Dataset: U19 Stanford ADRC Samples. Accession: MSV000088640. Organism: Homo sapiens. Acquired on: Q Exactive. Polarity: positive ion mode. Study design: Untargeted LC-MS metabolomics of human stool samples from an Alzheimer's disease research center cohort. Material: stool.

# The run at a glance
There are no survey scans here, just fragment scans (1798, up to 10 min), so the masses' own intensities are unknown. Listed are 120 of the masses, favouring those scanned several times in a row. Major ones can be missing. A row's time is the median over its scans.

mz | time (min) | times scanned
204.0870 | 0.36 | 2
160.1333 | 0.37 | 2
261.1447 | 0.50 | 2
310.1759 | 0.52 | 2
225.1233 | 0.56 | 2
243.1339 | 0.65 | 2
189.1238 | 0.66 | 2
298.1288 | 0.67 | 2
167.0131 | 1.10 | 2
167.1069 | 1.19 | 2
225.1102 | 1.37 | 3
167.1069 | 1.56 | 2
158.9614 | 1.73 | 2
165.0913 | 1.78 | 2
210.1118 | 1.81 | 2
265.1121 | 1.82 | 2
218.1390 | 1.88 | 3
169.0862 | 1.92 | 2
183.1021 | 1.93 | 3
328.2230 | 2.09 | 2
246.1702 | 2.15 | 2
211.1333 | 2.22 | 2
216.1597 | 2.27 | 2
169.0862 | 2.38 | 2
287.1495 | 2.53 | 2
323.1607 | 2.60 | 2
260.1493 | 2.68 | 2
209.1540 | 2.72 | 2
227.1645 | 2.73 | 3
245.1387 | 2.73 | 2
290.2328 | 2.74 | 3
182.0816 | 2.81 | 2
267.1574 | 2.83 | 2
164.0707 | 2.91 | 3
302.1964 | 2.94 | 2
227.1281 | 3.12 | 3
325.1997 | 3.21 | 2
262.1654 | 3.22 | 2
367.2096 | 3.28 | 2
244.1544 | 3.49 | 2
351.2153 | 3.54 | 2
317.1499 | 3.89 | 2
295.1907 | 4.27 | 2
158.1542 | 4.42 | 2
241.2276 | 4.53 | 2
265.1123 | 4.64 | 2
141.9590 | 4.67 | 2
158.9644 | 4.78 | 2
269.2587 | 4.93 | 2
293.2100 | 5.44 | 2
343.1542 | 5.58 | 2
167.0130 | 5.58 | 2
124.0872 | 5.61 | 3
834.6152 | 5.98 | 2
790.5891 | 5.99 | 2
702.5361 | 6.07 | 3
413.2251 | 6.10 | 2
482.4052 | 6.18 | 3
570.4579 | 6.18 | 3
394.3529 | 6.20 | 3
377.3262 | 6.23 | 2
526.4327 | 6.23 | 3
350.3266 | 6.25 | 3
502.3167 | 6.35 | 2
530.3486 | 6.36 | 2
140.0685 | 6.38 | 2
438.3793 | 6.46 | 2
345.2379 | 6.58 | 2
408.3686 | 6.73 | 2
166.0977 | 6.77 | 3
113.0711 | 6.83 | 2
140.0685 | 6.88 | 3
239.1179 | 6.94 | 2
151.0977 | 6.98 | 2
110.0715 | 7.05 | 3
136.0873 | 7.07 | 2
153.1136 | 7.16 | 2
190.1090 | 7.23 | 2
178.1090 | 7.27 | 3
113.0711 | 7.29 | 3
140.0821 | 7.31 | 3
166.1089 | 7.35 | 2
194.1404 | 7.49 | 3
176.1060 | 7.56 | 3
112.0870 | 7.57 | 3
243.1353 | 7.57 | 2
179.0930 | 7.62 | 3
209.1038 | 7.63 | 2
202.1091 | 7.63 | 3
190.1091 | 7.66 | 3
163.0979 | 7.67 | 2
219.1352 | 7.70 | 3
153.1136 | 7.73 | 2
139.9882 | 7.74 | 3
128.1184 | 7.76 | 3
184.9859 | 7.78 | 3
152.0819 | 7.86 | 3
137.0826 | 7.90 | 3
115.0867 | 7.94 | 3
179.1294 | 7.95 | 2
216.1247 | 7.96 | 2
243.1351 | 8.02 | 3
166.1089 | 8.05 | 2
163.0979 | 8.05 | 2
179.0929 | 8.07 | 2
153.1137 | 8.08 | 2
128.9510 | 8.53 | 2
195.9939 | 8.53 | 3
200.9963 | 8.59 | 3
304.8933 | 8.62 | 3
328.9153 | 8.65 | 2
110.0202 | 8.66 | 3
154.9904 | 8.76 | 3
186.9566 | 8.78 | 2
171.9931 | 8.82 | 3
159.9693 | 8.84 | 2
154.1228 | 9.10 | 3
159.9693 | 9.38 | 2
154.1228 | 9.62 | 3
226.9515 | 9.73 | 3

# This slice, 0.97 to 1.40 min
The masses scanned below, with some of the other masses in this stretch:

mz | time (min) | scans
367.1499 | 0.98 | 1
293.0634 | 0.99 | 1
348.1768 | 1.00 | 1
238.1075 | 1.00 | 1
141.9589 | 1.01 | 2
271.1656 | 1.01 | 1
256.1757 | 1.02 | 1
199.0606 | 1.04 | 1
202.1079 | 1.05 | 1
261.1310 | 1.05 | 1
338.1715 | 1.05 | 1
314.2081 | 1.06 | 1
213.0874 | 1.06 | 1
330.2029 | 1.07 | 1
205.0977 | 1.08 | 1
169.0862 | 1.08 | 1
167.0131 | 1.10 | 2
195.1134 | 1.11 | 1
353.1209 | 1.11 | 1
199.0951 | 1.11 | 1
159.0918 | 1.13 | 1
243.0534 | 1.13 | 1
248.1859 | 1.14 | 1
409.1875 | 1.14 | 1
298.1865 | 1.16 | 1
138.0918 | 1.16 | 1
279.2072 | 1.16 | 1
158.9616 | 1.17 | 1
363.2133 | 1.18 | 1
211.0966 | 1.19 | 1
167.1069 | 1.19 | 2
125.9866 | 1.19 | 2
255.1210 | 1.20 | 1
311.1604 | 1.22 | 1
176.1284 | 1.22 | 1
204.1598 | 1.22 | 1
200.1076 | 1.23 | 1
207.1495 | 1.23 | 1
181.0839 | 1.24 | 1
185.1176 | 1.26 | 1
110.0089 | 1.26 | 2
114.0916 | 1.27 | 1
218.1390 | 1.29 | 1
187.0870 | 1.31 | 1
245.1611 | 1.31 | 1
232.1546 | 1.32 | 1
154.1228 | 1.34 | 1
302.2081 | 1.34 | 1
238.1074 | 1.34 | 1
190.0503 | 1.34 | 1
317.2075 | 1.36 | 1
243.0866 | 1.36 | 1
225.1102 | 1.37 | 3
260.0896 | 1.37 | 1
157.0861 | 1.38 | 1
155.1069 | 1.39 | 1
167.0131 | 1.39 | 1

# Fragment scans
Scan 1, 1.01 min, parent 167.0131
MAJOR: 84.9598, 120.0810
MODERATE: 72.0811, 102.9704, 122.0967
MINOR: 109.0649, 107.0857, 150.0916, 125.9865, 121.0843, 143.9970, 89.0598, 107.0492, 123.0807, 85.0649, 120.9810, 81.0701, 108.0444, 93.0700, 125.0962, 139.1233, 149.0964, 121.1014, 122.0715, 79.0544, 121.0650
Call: Probably not a sample metabolite as such: calcium adduct ion, CaC5H7N2O2+. This scan alone may not settle the call. (p = 0.84)

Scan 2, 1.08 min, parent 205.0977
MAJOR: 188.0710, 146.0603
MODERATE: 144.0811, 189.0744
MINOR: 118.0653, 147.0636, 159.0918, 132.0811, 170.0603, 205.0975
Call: Putatively Tryptophan (C11H12N2O2, [M+H]+): NC(Cc1c[nH]c2ccccc12)C(=O)O Ambiguous: O=C(O)CNCc1c[nH]c2ccccc12 fits too.
Peaks:
- m/z 118.0653 C8H8N+ (C3H5NO2 lost)
- m/z 132.0811 C9H10N+ (C2H3NO2 lost)
- m/z 144.0811 C10H10N+ (CH3NO2 lost)
- m/z 146.0603 C9H8NO+ (C2H5NO lost)
- m/z 159.0918 C10H11N2+ (CH2O2 lost)
- m/z 170.0603 C11H8NO+ (H2O + NH3 lost)
- m/z 188.0710 C11H10NO2+ (NH3 lost)
- m/z 205.0975 C11H13N2O2+ (precursor)

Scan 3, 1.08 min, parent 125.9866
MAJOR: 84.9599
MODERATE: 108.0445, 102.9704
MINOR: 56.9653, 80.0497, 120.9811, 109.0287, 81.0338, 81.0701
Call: Probably not a sample metabolite as such: calcium adduct ion, CaC3H4NO2+. (p = 0.65)

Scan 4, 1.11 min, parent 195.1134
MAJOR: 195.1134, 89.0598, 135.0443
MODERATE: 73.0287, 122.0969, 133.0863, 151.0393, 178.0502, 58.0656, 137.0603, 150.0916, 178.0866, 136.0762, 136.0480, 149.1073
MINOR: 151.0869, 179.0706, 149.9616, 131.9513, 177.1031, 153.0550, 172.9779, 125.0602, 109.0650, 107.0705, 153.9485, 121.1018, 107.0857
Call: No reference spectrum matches. Tentative formulas, best first: C10H15N2O2+, score 0.86. The first would be C10H14N2O2 as [M+H]+. Assuming C10H15N2O2+: fragment formulas: 178.0866 C10H12NO2+, 177.1031 C10H13N2O+, 151.0869 C8H11N2O+, 150.0916 C9H12NO+, 149.1073 C9H13N2+, 137.0603 C8H9O2+, 136.0762 C8H10NO+, 135.0443 C8H7O2+, 125.0602 C7H9O2+, 122.0969 C8H12N+, 121.1018 C9H13+, 109.0650 C7H9O+, 107.0857 C8H11+, 73.0287 C3H5O2+, 58.0656 C3H8N+. Losses from the precursor: NH3 to 178.0866, CH3NO to 150.0916, CH2O2 to 149.1073.

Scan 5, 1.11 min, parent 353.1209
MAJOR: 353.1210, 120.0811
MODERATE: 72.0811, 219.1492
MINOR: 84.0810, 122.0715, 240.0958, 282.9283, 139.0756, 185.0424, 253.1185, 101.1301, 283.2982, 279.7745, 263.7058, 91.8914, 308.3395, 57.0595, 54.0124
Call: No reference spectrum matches. Tentative formulas, best first: C13H17N6O6+, score 0.10. Small ions: 139.0756 C8H11O2+, 122.0715 C6H8N3+, 120.0811 C8H10N+, 84.0810 C5H10N+, 72.0811 C4H10N+.

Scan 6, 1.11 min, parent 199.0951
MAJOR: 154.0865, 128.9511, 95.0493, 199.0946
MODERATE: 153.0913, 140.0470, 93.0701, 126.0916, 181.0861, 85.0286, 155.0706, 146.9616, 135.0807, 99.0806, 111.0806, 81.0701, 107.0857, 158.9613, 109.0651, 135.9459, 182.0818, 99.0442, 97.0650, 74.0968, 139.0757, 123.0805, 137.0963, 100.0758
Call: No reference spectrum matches. No formula scored well. Small ions: 155.0706 C8H11O3+, 154.0865 C8H12NO2+, 153.0913 C9H13O2+, 139.0757 C8H11O2+, 137.0963 C9H13O+, 135.0807 C9H11O+, 126.0916 C7H12NO+, 123.0805 C8H11O+, 111.0806 C7H11O+, 109.0651 C7H9O+, 107.0857 C8H11+, 99.0806 C6H11O+, 99.0442 C5H7O2+, 97.0650 C6H9O+, 95.0493 C6H7O+, 93.0701 C7H9+, 85.0286 C4H5O2+, 81.0701 C6H9+.

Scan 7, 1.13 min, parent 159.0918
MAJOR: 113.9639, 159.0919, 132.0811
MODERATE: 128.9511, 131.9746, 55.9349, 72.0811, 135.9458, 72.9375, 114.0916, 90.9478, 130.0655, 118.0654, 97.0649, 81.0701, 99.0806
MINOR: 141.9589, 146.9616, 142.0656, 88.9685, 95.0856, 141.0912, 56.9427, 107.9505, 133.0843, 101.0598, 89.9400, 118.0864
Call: Best ion formula, uncertain: C10H11N2+. Some main peaks are unassigned, so the spectrum may be mixed.

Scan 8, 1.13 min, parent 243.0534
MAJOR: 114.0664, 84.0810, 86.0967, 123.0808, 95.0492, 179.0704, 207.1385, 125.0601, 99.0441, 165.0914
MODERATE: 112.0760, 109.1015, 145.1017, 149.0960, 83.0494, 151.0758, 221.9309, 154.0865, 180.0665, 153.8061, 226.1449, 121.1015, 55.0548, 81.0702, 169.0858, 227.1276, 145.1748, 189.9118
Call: Appears at about the same time as scan 2, and together they fit one molecule, C11H12N2O2, as [M+H]+ there and [M+K]+ here. So this ion is probably C11H12KN2O2+.

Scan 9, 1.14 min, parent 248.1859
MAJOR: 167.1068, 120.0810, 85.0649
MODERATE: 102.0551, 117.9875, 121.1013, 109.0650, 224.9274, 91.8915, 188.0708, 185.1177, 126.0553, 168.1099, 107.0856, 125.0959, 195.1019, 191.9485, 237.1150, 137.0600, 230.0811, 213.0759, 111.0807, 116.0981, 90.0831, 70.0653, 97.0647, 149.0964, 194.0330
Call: Best ion formula, uncertain: C12H26NO4+. (p = 0.84).
Ranked candidates for C12H22O4 [M+NH4]+:
- 10-ethoxy-10-oxodecanoic acid, CCOC(=O)CCCCCCCCC(=O)O (0.09)
- ethyl nonactate, CCOC(=O)C(C)C1CCC(CC(C)O)O1 (0.04)
- ethyl 2-(3,4-dihydroxybutan-2-yl)hex-5-enoate, C=CCCC(C(=O)OCC)C(C)C(O)CO (0.03)
- not listed (0.84)
Peaks:
- m/z 70.0653 C4H8N+
- m/z 85.0649 C5H9O+
- m/z 97.0647 C6H9O+
- m/z 102.0551 C4H8NO2+
- m/z 107.0856 C8H11+
- m/z 109.0650 C7H9O+
- m/z 111.0807 C7H11O+
- m/z 120.0810 C8H10N+
- m/z 121.1013 C9H13+
- m/z 125.0959 C8H13O+
- m/z 126.0553 C6H8NO2+
- m/z 149.0964 C10H13O+
- m/z 167.1068 C10H15O2+
- m/z 185.1177 C10H17O3+

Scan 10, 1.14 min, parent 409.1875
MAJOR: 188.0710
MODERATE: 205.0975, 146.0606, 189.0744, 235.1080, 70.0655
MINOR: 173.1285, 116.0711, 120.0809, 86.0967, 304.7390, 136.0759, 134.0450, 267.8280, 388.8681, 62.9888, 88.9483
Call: Appears at about the same time as scan 2, and the two masses fit one molecule, C11H12N2O2, as [M+H]+ there and [2M+H]+ here. So this ion is probably C22H25N4O4+.
Peaks:
- m/z 70.0655 C4H8N+
- m/z 86.0967 C5H12N+
- m/z 116.0711 C5H10NO2+
- m/z 120.0809 C8H10N+
- m/z 134.0450 C4H8NO4+
- m/z 136.0759 C8H10NO+
- m/z 146.0606 C9H8NO+
- m/z 173.1285 C8H17N2O2+
- m/z 188.0710 C11H10NO2+
- m/z 205.0975 C11H13N2O2+
- m/z 235.1080 C12H15N2O3+

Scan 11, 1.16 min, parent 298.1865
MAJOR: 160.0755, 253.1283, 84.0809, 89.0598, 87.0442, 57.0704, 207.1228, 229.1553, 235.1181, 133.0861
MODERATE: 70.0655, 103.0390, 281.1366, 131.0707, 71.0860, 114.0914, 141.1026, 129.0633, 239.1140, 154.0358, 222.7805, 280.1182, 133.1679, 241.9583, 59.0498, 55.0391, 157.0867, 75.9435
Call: Best ion formula, uncertain: C12H28NO7+. (p = 0.59).
Peaks:
- m/z 57.0704 C4H9+
- m/z 59.0498 C3H7O+
- m/z 70.0655 C4H8N+
- m/z 71.0860 C5H11+
- m/z 84.0809 C5H10N+
- m/z 87.0442 C4H7O2+
- m/z 89.0598 C4H9O2+
- m/z 103.0390 C4H7O3+
- m/z 114.0914 C6H12NO+
- m/z 131.0707 C6H11O3+
- m/z 133.0861 C6H13O3+
- m/z 154.0358 C3H8NO6+
- m/z 157.0867 C8H13O3+
- m/z 160.0755 C10H10NO+
- m/z 207.1228 C9H19O5+ (C3H9NO2 lost)
- m/z 235.1181 C10H19O6+
- m/z 253.1283 C10H21O7+ (C2H7N lost)

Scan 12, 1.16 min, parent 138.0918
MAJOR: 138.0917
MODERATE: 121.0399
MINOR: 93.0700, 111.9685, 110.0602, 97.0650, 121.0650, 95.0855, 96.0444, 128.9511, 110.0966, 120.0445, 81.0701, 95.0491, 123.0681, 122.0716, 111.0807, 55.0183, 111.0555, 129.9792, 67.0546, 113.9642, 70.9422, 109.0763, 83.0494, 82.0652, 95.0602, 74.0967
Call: Best ion formula, uncertain: C8H12NO+. (p = 0.78).
Peaks:
- m/z 55.0183 C3H3O+ (C5H9N lost)
- m/z 67.0546 C5H7+ (C3H5NO lost)
- m/z 81.0701 C6H9+ (C2H3NO lost)
- m/z 82.0652 C5H8N+ (C3H4O lost)
- m/z 83.0494 C5H7O+ (C3H5N lost)
- m/z 93.0700 C7H9+ (CH3NO lost)
- m/z 95.0491 C6H7O+ (C2H5N lost)
- m/z 95.0855 C7H11+ (HNCO lost)
- m/z 96.0444 C5H6NO+ (C3H6 lost)
- m/z 97.0650 C6H9O+ (C2H3N lost)
- m/z 110.0602 C6H8NO+ (C2H4 lost)
- m/z 110.0966 C7H12N+ (CO lost)
- m/z 111.0807 C7H11O+ (HCN lost)
- m/z 121.0650 C8H9O+ (NH3 lost)
- m/z 138.0917 C8H12NO+ (precursor)

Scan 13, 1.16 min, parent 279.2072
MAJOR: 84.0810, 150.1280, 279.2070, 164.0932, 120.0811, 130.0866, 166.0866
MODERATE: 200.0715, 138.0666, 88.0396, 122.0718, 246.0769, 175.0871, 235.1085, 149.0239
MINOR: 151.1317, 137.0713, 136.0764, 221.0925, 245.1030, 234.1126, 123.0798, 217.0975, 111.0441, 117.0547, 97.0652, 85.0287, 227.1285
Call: Ion formula C16H27N2O2+; adduct and structure open. This scan alone may not settle the call. (p = 0.97).
Peaks:
- m/z 84.0810 C5H10N+
- m/z 85.0287 C4H5O2+
- m/z 88.0396 C3H6NO2+
- m/z 97.0652 C6H9O+
- m/z 111.0441 C6H7O2+
- m/z 120.0811 C8H10N+
- m/z 122.0718 C8H10O+•
- m/z 123.0798 C8H11O+
- m/z 130.0866 C6H12NO2+
- m/z 136.0764 C8H10NO+
- m/z 137.0713 C7H9N2O+
- m/z 150.1280 C10H16N+
- m/z 166.0866 C9H12NO2+
- m/z 279.2070 C16H27N2O2+ (precursor)

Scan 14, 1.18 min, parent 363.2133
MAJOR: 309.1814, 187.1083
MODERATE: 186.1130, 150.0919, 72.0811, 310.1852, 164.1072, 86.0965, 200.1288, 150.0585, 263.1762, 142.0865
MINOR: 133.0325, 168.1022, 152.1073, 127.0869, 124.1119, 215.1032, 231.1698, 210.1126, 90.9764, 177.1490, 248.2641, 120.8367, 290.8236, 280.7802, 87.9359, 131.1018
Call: Likely formula C16H30N2O7 ([M+H]+, ion C16H31N2O7+). (p = 0.74).
Peaks:
- m/z 72.0811 C4H10N+
- m/z 86.0965 C5H12N+
- m/z 124.1119 C8H14N+
- m/z 127.0869 C6H11N2O+
- m/z 142.0865 C7H12NO2+
- m/z 150.0919 C9H12NO+
- m/z 152.1073 C9H14NO+
- m/z 164.1072 C10H14NO+
- m/z 168.1022 C9H14NO2+
- m/z 177.1490 C9H21O3+
- m/z 186.1130 C9H16NO3+
- m/z 187.1083 C8H15N2O3+
- m/z 200.1288 C10H18NO3+
- m/z 215.1032 C9H15N2O4+
- m/z 231.1698 C11H23N2O3+
- m/z 263.1762 C15H23N2O2+
- m/z 309.1814 C16H25N2O4+ (3 H2O lost)

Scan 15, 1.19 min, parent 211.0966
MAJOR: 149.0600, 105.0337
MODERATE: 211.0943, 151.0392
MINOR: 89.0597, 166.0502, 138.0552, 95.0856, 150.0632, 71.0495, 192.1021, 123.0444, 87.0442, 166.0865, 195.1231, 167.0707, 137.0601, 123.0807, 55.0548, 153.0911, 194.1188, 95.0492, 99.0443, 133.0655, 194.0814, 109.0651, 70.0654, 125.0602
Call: [M+H]+ of C11H14O4; best candidate, uncertain: 2-(2-Hydroxyethoxy)ethyl benzoate, O=C(OCCOCCO)c1ccccc1. (p = 0.65).
Ranked candidates for C11H14O4 [M+H]+:
- 2-(2-Hydroxyethoxy)ethyl benzoate, O=C(OCCOCCO)c1ccccc1 (0.65)
- not listed (0.35)
Peaks:
- m/z 55.0548 C4H7+
- m/z 71.0495 C4H7O+
- m/z 87.0442 C4H7O2+
- m/z 89.0597 C4H9O2+
- m/z 95.0492 C6H7O+
- m/z 95.0856 C7H11+
- m/z 99.0443 C5H7O2+
- m/z 105.0337 C7H5O+
- m/z 109.0651 C7H9O+
- m/z 123.0444 C7H7O2+ (C4H8O2 lost)
- m/z 123.0807 C8H11O+ (C3H4O3 lost)
- m/z 125.0602 C7H9O2+ (C4H6O2 lost)
- m/z 133.0655 C9H9O+ (C2H6O3 lost)
- m/z 137.0601 C8H9O2+ (C3H6O2 lost)
- m/z 149.0600 C9H9O2+ (C2H6O2 lost)
- m/z 151.0392 C8H7O3+ (C3H8O lost)
- m/z 153.0911 C9H13O2+ (C2H2O2 lost)
- m/z 167.0707 C9H11O3+ (C2H4O lost)

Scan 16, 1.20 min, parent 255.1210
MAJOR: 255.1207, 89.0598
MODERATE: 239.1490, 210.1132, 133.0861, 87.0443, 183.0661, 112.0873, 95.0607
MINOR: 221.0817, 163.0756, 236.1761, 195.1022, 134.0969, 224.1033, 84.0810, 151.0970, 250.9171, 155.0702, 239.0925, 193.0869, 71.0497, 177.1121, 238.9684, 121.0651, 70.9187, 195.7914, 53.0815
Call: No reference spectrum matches. No formula scored well. Small ions: 155.0702 C8H11O3+, 151.0970 C6H15O4+, 134.0969 C9H12N+, 133.0861 C6H13O3+, 112.0873 C5H10N3+, 95.0607 C5H7N2+, 89.0598 C4H9O2+, 87.0443 C4H7O2+, 84.0810 C5H10N+, 71.0497 C4H7O+.

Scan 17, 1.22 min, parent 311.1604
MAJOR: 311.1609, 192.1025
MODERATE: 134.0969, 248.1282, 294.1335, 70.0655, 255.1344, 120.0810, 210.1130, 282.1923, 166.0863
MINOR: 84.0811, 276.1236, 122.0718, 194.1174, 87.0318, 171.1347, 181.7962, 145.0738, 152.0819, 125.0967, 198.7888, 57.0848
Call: Best ion formula, uncertain: C15H23N2O5+. (p = 0.70).
Peaks:
- m/z 70.0655 C4H8N+
- m/z 84.0811 C5H10N+
- m/z 120.0810 C8H10N+
- m/z 125.0967 C8H13O+
- m/z 134.0969 C9H12N+
- m/z 166.0863 C9H12NO2+
- m/z 192.1025 C11H14NO2+
- m/z 194.1174 C11H16NO2+
- m/z 210.1130 C11H16NO3+
- m/z 248.1282 C14H18NO3+ (CH5NO2 lost)
- m/z 255.1344 C12H19N2O4+ (C3H4O lost)
- m/z 276.1236 C15H18NO4+ (H2O + NH3 lost)
- m/z 294.1335 C15H20NO5+ (NH3 lost)
- m/z 311.1609 C15H23N2O5+ (precursor)

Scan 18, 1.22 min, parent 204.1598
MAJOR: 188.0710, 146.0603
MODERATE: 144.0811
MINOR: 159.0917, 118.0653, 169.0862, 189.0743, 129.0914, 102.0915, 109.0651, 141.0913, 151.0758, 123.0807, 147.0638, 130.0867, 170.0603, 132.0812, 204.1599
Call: Best ion formula, uncertain: C10H22NO3+. The call may need more than this one scan. Some main peaks are unassigned, so the spectrum may be mixed.

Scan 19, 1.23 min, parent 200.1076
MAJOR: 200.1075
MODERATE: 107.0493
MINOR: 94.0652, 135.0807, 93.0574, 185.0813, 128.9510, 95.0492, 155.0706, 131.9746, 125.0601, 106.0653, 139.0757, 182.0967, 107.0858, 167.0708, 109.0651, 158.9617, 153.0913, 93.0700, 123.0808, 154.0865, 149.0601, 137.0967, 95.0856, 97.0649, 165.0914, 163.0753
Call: Likely formula C13H13NO ([M+H]+, ion C13H14NO+). (p = 0.95).
Peaks:
- m/z 93.0574 C6H7N+•
- m/z 93.0700 C7H9+
- m/z 94.0652 C6H8N+
- m/z 95.0492 C6H7O+
- m/z 95.0856 C7H11+
- m/z 97.0649 C6H9O+
- m/z 106.0653 C7H8N+ (C6H6O lost)
- m/z 107.0493 C7H7O+ (C6H7N lost)
- m/z 107.0858 C8H11+ (C5H3NO lost)
- m/z 109.0651 C7H9O+ (C6H5N lost)
- m/z 123.0808 C8H11O+ (C5H3N lost)
- m/z 135.0807 C9H11O+ (C4H3N lost)
- m/z 182.0967 C13H12N+ (H2O lost)
- m/z 200.1075 C13H14NO+ (precursor)

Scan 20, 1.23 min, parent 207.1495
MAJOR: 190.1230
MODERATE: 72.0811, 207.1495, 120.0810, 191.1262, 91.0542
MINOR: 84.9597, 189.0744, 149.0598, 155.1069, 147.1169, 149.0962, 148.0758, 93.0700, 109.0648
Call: Likely formula C12H18N2O ([M+H]+, ion C12H19N2O+). (p = 0.96). Likely class: Benzene and substituted derivatives.
Ranked candidates for C12H18N2O [M+H]+:
- N-(4-aminobutyl)-2-phenylacetamide, NCCCCNC(=O)Cc1ccccc1 (in silico) (0.22)
- not listed (0.78)
Peaks:
- m/z 72.0811 C4H10N+
- m/z 91.0542 C7H7+
- m/z 120.0810 C8H10N+ (C4H9NO lost)
- m/z 190.1230 C12H16NO+ (NH3 lost)
- m/z 207.1495 C12H19N2O+ (precursor)

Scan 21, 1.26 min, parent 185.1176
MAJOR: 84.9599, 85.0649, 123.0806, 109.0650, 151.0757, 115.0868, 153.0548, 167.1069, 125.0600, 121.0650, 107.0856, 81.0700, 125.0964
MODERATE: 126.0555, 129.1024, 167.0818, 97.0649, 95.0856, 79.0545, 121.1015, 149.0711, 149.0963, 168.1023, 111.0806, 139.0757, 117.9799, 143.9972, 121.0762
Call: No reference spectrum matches. No formula scored well. Losses from the precursor: H2O to 167.1069, 2 H2O to 149.0963, C2H4O2 to 125.0964, CH2O2 + H2O to 121.1015. Small ions: 139.0757 C8H11O2+, 129.1024 C6H13N2O+, 126.0555 C6H8NO2+, 125.0964 C8H13O+, 125.0600 C7H9O2+, 123.0806 C8H11O+, 121.1015 C9H13+, 115.0868 C5H11N2O+, 111.0806 C7H11O+, 109.0650 C7H9O+, 107.0856 C8H11+, 97.0649 C6H9O+, 95.0856 C7H11+, 85.0649 C5H9O+, 81.0700 C6H9+, 79.0545 C6H7+.

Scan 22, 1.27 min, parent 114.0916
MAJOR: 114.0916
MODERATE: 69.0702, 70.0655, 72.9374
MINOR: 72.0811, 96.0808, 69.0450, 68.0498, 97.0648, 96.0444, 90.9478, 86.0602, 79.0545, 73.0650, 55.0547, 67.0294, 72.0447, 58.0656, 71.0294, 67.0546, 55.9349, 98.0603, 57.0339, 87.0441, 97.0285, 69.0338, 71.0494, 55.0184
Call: Likely formula C6H11NO ([M+H]+, ion C6H12NO+). (p = 0.79).
Ranked candidates for C6H11NO [M+H]+:
- Caprolactam, OC1=NCCCCC1 (0.26)
- 3-iminohexan-2-one, CCCC(=N)C(C)=O (0.05)
- not listed (0.69)
Peaks:
- m/z 55.0184 C3H3O+ (C3H9N lost)
- m/z 55.0547 C4H7+ (C2H5NO lost)
- m/z 57.0339 C3H5O+ (C3H7N lost)
- m/z 58.0656 C3H8N+ (C3H4O lost)
- m/z 67.0546 C5H7+ (CH5NO lost)
- m/z 68.0498 C4H6N+ (C2H6O lost)
- m/z 69.0338 C4H5O+ (C2H7N lost)
- m/z 69.0702 C5H9+ (CH3NO lost)
- m/z 70.0655 C4H8N+ (C2H4O lost)
- m/z 71.0494 C4H7O+ (C2H5N lost)
- m/z 72.0447 C3H6NO+ (C3H6 lost)
- m/z 72.0811 C4H10N+ (C2H2O lost)
- m/z 73.0650 C4H9O+ (C2H3N lost)
- m/z 79.0545 C6H7+ (H2O + NH3 lost)
- m/z 86.0602 C4H8NO+ (C2H4 lost)
- m/z 96.0808 C6H10N+ (H2O lost)
- m/z 97.0648 C6H9O+ (NH3 lost)
- m/z 98.0603 C5H8NO+ (CH4 lost)
- m/z 114.0916 C6H12NO+ (precursor)

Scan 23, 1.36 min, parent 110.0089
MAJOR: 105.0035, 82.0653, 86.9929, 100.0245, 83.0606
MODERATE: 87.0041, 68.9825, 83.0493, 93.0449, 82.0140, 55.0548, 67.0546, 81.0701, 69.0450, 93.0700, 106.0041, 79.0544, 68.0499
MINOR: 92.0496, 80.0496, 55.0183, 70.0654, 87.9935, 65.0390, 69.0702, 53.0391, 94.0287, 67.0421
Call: Probably not a sample metabolite as such: magnesium adduct ion, MgC3H4NO2+. (p = 0.79)

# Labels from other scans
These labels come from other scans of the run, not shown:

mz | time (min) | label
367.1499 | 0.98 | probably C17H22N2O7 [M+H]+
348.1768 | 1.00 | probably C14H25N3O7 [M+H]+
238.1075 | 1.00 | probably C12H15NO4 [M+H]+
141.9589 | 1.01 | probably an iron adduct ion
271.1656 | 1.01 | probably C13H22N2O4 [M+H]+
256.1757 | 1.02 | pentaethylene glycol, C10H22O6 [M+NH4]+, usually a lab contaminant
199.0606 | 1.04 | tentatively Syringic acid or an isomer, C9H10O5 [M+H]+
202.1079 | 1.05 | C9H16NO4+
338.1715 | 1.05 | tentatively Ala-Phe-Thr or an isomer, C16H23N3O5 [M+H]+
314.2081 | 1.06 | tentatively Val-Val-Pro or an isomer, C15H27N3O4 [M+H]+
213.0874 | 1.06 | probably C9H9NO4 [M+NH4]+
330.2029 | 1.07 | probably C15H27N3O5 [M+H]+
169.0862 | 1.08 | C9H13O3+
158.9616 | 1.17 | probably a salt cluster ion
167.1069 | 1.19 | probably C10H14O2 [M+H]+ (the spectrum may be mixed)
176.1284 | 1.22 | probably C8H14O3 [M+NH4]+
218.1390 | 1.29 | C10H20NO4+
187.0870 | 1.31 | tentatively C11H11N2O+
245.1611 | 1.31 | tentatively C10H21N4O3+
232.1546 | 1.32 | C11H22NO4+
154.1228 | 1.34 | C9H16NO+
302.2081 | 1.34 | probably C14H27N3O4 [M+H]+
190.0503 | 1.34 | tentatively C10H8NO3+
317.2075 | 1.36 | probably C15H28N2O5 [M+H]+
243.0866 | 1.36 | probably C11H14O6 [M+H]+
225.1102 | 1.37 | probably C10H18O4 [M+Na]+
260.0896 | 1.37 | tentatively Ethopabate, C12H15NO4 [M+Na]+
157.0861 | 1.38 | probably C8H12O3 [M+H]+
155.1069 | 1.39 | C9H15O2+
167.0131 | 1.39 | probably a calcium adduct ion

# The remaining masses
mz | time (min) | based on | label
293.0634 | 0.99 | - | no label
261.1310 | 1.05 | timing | probably [M+Na]+ of the molecule that gives 256.1757 (pentaethylene glycol), usually a lab contaminant
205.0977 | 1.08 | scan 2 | putatively Tryptophan or an isomer, C11H12N2O2 [M+H]+
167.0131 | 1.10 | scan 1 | probably a calcium adduct ion
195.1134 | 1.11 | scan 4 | no label
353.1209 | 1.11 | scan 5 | no label
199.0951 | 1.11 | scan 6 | no label
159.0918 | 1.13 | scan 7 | tentatively C10H11N2+ (the spectrum may be mixed)
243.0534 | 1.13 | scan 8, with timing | probably [M+K]+ of the molecule that gives 205.0977 (putatively Tryptophan or an isomer)
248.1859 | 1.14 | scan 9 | tentatively C12H26NO4+
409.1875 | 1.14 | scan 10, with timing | probably [2M+H]+ of the molecule that gives 205.0977 (putatively Tryptophan or an isomer)
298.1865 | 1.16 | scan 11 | tentatively C12H28NO7+
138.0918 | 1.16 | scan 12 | tentatively C8H12NO+
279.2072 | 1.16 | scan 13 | probably C16H27N2O2+
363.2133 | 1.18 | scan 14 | probably C16H30N2O7 [M+H]+
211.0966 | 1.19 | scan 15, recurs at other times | tentatively 2-(2-Hydroxyethoxy)ethyl benzoate, C11H14O4 [M+H]+, usually a lab contaminant (perhaps background, or a peak's tail)
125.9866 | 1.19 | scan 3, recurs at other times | probably a calcium adduct ion (perhaps background, or a peak's tail)
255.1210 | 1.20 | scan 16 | no label
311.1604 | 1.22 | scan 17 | tentatively C15H23N2O5+
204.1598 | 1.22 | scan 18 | tentatively C10H22NO3+ (the spectrum may be mixed)
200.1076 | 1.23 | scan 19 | probably C13H13NO [M+H]+
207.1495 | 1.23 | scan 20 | probably C12H18N2O [M+H]+
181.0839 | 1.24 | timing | probably [M+Na]+ of the molecule that gives 176.1284 (C8H14O3)
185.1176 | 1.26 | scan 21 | no label
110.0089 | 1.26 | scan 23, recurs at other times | probably a magnesium adduct ion (perhaps background, or a peak's tail)
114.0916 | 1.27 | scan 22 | probably C6H11NO [M+H]+
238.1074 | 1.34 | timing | probably [M+H]+ of the molecule that gives 260.0896 (tentatively Ethopabate)

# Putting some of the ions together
- At 1.02 min, 2 masses probably come from one molecule, pentaethylene glycol (C10H22O6), usually a lab contaminant: 256.1757 [M+NH4]+ and 261.1310 [M+Na]+.
- At 1.08 min, 3 masses probably come from one molecule, putatively Tryptophan or an isomer (C11H12N2O2): 205.0977 [M+H]+, 243.0534 [M+K]+ and 409.1875 [2M+H]+.
- At 1.22 min, 2 masses probably come from one molecule, C8H14O3: 176.1284 [M+NH4]+ and 181.0839 [M+Na]+.
- At 1.37 min, 2 masses probably come from one molecule, tentatively Ethopabate (C12H15NO4): 260.0896 [M+Na]+ and 238.1074 [M+H]+.